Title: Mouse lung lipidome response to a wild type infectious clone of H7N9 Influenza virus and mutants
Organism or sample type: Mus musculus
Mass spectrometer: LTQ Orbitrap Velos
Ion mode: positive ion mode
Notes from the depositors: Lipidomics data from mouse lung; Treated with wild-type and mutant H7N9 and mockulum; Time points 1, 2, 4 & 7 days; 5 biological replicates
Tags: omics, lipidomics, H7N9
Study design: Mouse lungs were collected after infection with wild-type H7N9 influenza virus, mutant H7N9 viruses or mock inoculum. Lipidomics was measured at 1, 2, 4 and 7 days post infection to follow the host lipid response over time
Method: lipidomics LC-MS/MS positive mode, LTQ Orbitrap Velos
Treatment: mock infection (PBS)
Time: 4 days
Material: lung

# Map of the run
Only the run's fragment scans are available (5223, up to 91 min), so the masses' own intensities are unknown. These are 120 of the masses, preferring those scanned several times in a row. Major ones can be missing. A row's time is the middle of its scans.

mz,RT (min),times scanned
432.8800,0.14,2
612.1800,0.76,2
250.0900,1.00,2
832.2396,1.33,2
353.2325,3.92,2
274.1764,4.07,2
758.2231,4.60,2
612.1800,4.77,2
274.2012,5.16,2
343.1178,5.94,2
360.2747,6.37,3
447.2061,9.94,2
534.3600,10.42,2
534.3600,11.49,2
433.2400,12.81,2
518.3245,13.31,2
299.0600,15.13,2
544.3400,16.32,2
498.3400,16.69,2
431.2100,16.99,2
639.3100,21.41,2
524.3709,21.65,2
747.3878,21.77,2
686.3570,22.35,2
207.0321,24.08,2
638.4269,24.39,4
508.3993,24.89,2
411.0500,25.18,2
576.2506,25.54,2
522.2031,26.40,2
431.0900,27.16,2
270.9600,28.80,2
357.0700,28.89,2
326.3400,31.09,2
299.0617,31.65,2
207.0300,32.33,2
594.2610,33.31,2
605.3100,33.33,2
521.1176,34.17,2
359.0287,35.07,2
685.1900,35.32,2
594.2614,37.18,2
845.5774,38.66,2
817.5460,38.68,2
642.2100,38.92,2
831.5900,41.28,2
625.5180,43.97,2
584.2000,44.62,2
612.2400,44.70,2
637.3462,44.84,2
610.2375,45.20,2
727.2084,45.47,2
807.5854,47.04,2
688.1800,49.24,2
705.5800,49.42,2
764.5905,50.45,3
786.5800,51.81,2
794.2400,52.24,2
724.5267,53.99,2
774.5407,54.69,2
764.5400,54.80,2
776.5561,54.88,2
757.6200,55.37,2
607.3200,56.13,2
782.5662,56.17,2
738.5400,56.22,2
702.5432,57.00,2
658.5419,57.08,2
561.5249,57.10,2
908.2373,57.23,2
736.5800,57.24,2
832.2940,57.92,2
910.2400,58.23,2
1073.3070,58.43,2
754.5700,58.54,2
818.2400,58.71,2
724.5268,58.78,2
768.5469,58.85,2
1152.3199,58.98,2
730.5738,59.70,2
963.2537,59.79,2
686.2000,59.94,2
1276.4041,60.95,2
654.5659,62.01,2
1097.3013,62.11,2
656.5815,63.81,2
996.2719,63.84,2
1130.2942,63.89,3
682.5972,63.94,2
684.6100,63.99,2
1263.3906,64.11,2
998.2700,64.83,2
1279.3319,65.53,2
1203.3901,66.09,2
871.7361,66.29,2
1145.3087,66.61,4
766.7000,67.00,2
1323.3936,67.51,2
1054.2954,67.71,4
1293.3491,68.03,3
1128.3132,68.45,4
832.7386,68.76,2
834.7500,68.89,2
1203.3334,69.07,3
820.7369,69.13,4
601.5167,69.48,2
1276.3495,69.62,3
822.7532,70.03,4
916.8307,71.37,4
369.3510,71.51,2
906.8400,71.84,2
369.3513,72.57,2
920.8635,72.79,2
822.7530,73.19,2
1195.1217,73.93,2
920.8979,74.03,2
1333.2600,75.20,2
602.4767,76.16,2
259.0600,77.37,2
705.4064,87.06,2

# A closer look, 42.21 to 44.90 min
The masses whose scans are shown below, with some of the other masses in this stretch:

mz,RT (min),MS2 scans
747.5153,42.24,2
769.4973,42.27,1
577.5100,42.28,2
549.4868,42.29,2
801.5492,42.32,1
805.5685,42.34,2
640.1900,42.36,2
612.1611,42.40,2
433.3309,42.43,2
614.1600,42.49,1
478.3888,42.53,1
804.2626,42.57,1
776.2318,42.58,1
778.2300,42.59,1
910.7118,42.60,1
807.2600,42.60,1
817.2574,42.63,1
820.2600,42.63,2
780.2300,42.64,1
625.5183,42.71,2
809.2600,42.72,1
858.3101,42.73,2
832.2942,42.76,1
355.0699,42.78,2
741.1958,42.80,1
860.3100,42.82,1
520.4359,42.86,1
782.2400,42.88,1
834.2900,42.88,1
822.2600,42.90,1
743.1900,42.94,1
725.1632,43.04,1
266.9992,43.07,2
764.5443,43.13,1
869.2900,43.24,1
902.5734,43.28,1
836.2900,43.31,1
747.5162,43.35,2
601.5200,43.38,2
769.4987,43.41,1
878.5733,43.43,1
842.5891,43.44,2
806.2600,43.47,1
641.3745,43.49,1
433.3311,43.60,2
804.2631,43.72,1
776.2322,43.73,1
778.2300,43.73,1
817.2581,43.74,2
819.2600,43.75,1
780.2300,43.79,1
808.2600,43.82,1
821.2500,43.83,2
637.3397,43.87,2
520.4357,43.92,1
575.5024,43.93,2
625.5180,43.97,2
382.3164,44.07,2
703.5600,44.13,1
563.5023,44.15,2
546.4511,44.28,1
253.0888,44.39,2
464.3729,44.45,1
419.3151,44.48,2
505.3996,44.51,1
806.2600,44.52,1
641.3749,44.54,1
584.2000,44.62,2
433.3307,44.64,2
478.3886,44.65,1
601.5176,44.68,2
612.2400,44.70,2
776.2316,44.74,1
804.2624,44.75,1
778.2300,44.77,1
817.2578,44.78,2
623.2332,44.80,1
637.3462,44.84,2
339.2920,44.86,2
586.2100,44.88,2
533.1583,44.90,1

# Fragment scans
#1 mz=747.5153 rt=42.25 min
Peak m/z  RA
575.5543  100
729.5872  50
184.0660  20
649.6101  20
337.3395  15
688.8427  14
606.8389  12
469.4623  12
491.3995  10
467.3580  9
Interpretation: Ion formula probably C40H76O10P+. This scan alone may not settle the call.

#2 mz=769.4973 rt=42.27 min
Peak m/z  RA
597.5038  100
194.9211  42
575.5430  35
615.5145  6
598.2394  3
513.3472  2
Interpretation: Ion formula probably C40H75NaO10P+. This scan alone may not settle the call.
Peak assignments:
615.5145 C36H72O5P+
597.5038 C36H70O4P+
575.5430 C38H71O3+

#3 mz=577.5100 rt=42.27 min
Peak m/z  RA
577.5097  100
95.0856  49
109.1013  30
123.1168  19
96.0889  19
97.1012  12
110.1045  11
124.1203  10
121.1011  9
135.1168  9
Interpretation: Small ions: 135.1168 C10H15+, 123.1168 C9H15+, 121.1011 C9H13+, 109.1013 C8H13+, 97.1012 C7H13+, 95.0856 C7H11+.

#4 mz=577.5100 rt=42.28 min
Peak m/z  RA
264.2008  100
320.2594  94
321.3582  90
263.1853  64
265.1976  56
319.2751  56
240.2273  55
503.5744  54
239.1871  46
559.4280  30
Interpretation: Unassigned.

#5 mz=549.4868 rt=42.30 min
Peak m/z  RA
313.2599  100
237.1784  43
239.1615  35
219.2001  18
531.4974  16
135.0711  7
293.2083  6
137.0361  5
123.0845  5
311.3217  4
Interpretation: Ion formula C35H65O4+; adduct and structure open. This scan alone may not settle the call. Much of the strong signal is not assigned to this ion.

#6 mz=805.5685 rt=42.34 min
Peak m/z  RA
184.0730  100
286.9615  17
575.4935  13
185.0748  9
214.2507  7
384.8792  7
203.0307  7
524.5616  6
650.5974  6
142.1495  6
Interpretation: Likely formula C42H78NO10P ([M+NH4]+, ion C42H82N2O10P+).
Peak assignments:
184.0730 C5H15NO4P+

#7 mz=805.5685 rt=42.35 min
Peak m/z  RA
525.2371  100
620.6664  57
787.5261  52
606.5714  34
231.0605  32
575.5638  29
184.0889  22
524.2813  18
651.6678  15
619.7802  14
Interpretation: Ion formula probably C42H82N2O10P+. Much of the strong signal is not assigned to this ion.

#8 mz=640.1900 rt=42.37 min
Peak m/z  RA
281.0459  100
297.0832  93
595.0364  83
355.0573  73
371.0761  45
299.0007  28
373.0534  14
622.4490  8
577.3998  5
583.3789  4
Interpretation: Reads as siloxane background ion. This scan alone may not settle the call.

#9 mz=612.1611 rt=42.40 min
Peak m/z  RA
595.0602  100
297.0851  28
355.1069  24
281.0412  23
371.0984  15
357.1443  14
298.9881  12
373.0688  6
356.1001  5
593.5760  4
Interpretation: Reads as siloxane background ion. This scan alone may not settle the call.

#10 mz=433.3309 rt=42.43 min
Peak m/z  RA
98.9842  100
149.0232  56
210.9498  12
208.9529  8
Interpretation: Ion formula probably C27H45O4+. Much of the strong signal is not assigned to this ion.

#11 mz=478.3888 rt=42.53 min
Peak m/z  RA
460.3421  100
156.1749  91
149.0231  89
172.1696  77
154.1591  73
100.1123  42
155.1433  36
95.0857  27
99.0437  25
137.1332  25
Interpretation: Ion formula probably C29H52NO4+. This scan alone may not settle the call.
Peak assignments:
172.1696 C10H22NO+
156.1749 C10H22N+
155.1433 C10H19O+
154.1591 C10H20N+
149.0231 C8H5O3+
137.1332 C10H17+
100.1123 C6H14N+
99.0437 C5H7O2+
95.0857 C7H11+

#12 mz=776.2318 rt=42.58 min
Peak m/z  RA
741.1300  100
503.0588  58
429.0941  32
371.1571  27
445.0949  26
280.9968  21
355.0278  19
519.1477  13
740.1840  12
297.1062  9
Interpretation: Reads as siloxane background ion. This scan alone may not settle the call.

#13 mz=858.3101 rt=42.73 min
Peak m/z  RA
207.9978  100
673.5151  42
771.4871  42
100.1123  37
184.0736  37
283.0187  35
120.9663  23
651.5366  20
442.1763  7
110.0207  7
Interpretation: Small ions: 100.1123 C6H14N+.

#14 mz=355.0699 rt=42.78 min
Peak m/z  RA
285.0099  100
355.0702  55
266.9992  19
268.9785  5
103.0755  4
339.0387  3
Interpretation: Reads as siloxane background ion.

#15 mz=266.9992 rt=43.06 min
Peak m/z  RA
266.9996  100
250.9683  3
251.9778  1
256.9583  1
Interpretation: Reads as inorganic or metal-containing ion.

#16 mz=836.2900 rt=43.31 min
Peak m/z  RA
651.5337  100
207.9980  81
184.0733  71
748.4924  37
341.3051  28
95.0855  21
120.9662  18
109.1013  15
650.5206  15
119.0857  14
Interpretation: Small ions: 119.0857 C9H11+, 109.1013 C8H13+, 95.0855 C7H11+.

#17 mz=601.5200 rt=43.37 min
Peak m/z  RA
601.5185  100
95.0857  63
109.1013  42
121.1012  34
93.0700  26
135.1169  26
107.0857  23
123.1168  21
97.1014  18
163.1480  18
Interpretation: Likely formula C39H70O5 ([M+H-H2O]+, ion C39H69O4+).
Peak assignments:
601.5185 precursor
163.1480 C12H19+
135.1169 C10H15+
123.1168 C9H15+
121.1012 C9H13+
109.1013 C8H13+
107.0857 C8H11+
97.1014 C7H13+
95.0857 C7H11+
93.0700 C7H9+

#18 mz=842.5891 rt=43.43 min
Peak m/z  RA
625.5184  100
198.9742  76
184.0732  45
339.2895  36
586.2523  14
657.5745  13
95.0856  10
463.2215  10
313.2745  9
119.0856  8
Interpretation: Tentatively the lipid PC 38:4;O2 (C46H84NO10P, [M+H]+). This spectrum alone may not be enough to confirm it.
Peak assignments:
339.2895 C21H39O3+
313.2745 C19H37O3+
184.0732 C5H15NO4P+
119.0856 C9H11+
95.0856 C7H11+

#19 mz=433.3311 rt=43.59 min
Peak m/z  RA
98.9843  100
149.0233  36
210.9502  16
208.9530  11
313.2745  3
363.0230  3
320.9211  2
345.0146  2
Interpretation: Ion formula probably C27H45O4+. Much of the strong signal is not assigned to this ion.

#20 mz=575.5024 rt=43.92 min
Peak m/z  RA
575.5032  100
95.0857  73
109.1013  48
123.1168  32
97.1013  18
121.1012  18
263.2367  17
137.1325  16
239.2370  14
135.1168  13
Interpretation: Ion formula probably C37H67O4+.
Peak assignments:
575.5032 precursor
263.2367 C18H31O+
239.2370 C16H31O+
137.1325 C10H17+
135.1168 C10H15+
123.1168 C9H15+
121.1012 C9H13+
109.1013 C8H13+
97.1013 C7H13+
95.0857 C7H11+

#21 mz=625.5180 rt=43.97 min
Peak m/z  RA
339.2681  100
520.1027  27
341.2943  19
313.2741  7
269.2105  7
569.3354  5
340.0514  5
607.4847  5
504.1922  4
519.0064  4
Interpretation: Ion formula probably C41H69O4+.
Peak assignments:
339.2681 C24H35O+
313.2741 C19H37O3+
269.2105 C16H29O3+

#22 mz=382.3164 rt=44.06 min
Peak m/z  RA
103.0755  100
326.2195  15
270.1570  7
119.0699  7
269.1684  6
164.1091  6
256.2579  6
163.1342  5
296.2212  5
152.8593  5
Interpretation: Small ions: 119.0699 C5H11O3+, 103.0755 C5H11O2+.

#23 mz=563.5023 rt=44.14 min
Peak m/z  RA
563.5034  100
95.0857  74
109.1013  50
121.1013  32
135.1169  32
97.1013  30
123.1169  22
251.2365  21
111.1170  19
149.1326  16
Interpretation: Ion formula probably C36H67O4+.
Peak assignments:
563.5034 precursor
251.2365 C17H31O+
149.1326 C11H17+
135.1169 C10H15+
123.1169 C9H15+
121.1013 C9H13+
111.1170 C8H15+
109.1013 C8H13+
97.1013 C7H13+
95.0857 C7H11+

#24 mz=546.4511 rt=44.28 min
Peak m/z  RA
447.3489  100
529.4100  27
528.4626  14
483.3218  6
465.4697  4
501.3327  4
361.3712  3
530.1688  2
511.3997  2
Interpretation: Formula candidates: C34H60NO4+ 0.21.

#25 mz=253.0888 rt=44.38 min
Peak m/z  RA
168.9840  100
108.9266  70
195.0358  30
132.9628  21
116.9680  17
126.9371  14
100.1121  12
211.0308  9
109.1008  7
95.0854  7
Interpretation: Small ions: 109.1008 C8H13+, 95.0854 C7H11+.

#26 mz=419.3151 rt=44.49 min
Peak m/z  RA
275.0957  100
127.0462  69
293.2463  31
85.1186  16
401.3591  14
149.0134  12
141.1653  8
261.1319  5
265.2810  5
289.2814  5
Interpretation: Ion formula probably C26H43O4+. Much of the strong signal is not assigned to this ion.

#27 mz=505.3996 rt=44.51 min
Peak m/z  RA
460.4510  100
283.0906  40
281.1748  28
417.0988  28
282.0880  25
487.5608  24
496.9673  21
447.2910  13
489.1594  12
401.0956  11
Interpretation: Ion formula probably C30H53N2O4+. Another ion of the same compound would help confirm this. Much of the strong signal is not assigned to this ion.

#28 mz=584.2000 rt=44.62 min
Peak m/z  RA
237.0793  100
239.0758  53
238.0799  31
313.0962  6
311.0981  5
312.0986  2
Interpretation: Formula candidates: C30H31N3NaO8+ 0.10.

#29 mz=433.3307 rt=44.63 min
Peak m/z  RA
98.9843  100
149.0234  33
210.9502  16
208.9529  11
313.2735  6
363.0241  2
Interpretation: Ion formula probably C27H45O4+. Much of the strong signal is not assigned to this ion.

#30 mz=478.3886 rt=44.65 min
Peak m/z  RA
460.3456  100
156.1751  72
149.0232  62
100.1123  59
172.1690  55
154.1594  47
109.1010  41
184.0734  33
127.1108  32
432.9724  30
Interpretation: Small ions: 156.1751 C10H22N+, 154.1594 C10H20N+, 109.1010 C8H13+, 100.1123 C6H14N+.

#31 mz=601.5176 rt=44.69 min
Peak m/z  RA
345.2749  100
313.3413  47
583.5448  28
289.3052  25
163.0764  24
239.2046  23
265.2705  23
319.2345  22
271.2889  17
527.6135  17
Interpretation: Ion formula C39H69O4+; adduct and structure open. This scan alone may not settle the call. Much of the strong signal is not assigned to this ion.

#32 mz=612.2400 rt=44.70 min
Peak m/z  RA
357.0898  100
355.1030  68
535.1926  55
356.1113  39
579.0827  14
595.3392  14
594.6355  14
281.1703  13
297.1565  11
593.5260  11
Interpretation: Reads as siloxane background ion. This scan alone may not settle the call.

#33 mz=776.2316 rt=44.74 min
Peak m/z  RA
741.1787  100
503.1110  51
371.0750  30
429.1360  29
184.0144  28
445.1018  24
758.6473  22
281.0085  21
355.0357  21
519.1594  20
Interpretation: Reads as siloxane background ion. This scan alone may not settle the call.

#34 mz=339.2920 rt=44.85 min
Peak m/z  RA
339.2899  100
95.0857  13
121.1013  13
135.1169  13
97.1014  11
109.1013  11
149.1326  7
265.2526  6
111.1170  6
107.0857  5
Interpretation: Small ions: 135.1169 C10H15+, 121.1013 C9H13+, 111.1170 C8H15+, 109.1013 C8H13+, 107.0857 C8H11+, 97.1014 C7H13+, 95.0857 C7H11+.

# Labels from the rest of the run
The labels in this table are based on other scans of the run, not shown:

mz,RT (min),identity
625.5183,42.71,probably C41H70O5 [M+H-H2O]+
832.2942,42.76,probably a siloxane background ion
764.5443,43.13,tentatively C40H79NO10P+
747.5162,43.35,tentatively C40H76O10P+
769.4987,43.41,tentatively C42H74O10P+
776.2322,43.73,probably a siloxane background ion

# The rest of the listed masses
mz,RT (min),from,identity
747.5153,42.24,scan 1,tentatively C40H76O10P+
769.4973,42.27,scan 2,tentatively C40H75NaO10P+
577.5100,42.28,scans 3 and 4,not assigned
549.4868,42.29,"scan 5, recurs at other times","probably C35H65O4+ (the spectrum may be mixed) (perhaps background, or a peak's tail)"
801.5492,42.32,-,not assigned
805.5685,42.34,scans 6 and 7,probably C42H78NO10P [M+NH4]+
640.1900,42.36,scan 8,probably a siloxane background ion
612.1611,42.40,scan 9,probably a siloxane background ion
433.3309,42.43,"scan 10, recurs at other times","tentatively C27H45O4+ (the spectrum may be mixed) (perhaps background, or a peak's tail)"
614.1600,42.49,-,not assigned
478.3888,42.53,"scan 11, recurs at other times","tentatively C29H52NO4+ (perhaps background, or a peak's tail)"
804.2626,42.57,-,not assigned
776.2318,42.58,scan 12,probably a siloxane background ion
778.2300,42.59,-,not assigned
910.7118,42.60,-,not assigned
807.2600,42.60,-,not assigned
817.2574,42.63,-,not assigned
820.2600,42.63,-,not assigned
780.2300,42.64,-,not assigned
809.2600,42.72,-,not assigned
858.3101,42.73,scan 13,not assigned
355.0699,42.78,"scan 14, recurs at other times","probably a siloxane background ion (perhaps background, or a peak's tail)"
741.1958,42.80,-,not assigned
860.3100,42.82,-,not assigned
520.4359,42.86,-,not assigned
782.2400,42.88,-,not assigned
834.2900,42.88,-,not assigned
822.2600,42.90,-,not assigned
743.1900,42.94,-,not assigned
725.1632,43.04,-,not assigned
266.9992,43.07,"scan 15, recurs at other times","probably an inorganic or metal-containing ion (perhaps background, or a peak's tail)"
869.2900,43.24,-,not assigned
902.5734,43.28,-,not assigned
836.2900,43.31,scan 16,not assigned
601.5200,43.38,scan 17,probably C39H70O5 [M+H-H2O]+
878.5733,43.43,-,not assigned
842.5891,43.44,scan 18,"tentatively PC 38:4;O2, C46H84NO10P [M+H]+"
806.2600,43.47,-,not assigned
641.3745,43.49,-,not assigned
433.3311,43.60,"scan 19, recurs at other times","tentatively C27H45O4+ (the spectrum may be mixed) (perhaps background, or a peak's tail)"
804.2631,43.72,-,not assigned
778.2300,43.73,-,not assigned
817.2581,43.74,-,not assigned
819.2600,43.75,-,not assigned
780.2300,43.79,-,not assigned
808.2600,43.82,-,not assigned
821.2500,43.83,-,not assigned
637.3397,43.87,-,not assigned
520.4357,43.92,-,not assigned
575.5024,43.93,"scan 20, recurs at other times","tentatively C37H67O4+ (perhaps background, or a peak's tail)"
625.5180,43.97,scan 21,tentatively C41H69O4+
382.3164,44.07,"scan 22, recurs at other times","not assigned (perhaps background, or a peak's tail)"
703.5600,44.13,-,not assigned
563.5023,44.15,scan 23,tentatively C36H67O4+
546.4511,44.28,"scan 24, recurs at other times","not assigned (perhaps background, or a peak's tail)"
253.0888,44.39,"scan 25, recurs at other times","not assigned (perhaps background, or a peak's tail)"
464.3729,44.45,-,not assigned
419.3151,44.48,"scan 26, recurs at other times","tentatively C26H43O4+ (the spectrum may be mixed) (perhaps background, or a peak's tail)"
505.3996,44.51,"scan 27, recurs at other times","tentatively C30H53N2O4+ (the spectrum may be mixed) (perhaps background, or a peak's tail)"
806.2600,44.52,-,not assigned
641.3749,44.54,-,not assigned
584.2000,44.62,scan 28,not assigned
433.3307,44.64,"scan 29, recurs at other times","tentatively C27H45O4+ (the spectrum may be mixed) (perhaps background, or a peak's tail)"
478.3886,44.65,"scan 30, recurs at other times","not assigned (perhaps background, or a peak's tail)"
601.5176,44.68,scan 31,probably C39H69O4+ (the spectrum may be mixed)
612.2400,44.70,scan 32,probably a siloxane background ion
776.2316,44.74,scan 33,probably a siloxane background ion
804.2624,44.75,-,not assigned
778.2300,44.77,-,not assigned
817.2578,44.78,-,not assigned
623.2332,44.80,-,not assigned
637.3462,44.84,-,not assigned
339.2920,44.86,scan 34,not assigned
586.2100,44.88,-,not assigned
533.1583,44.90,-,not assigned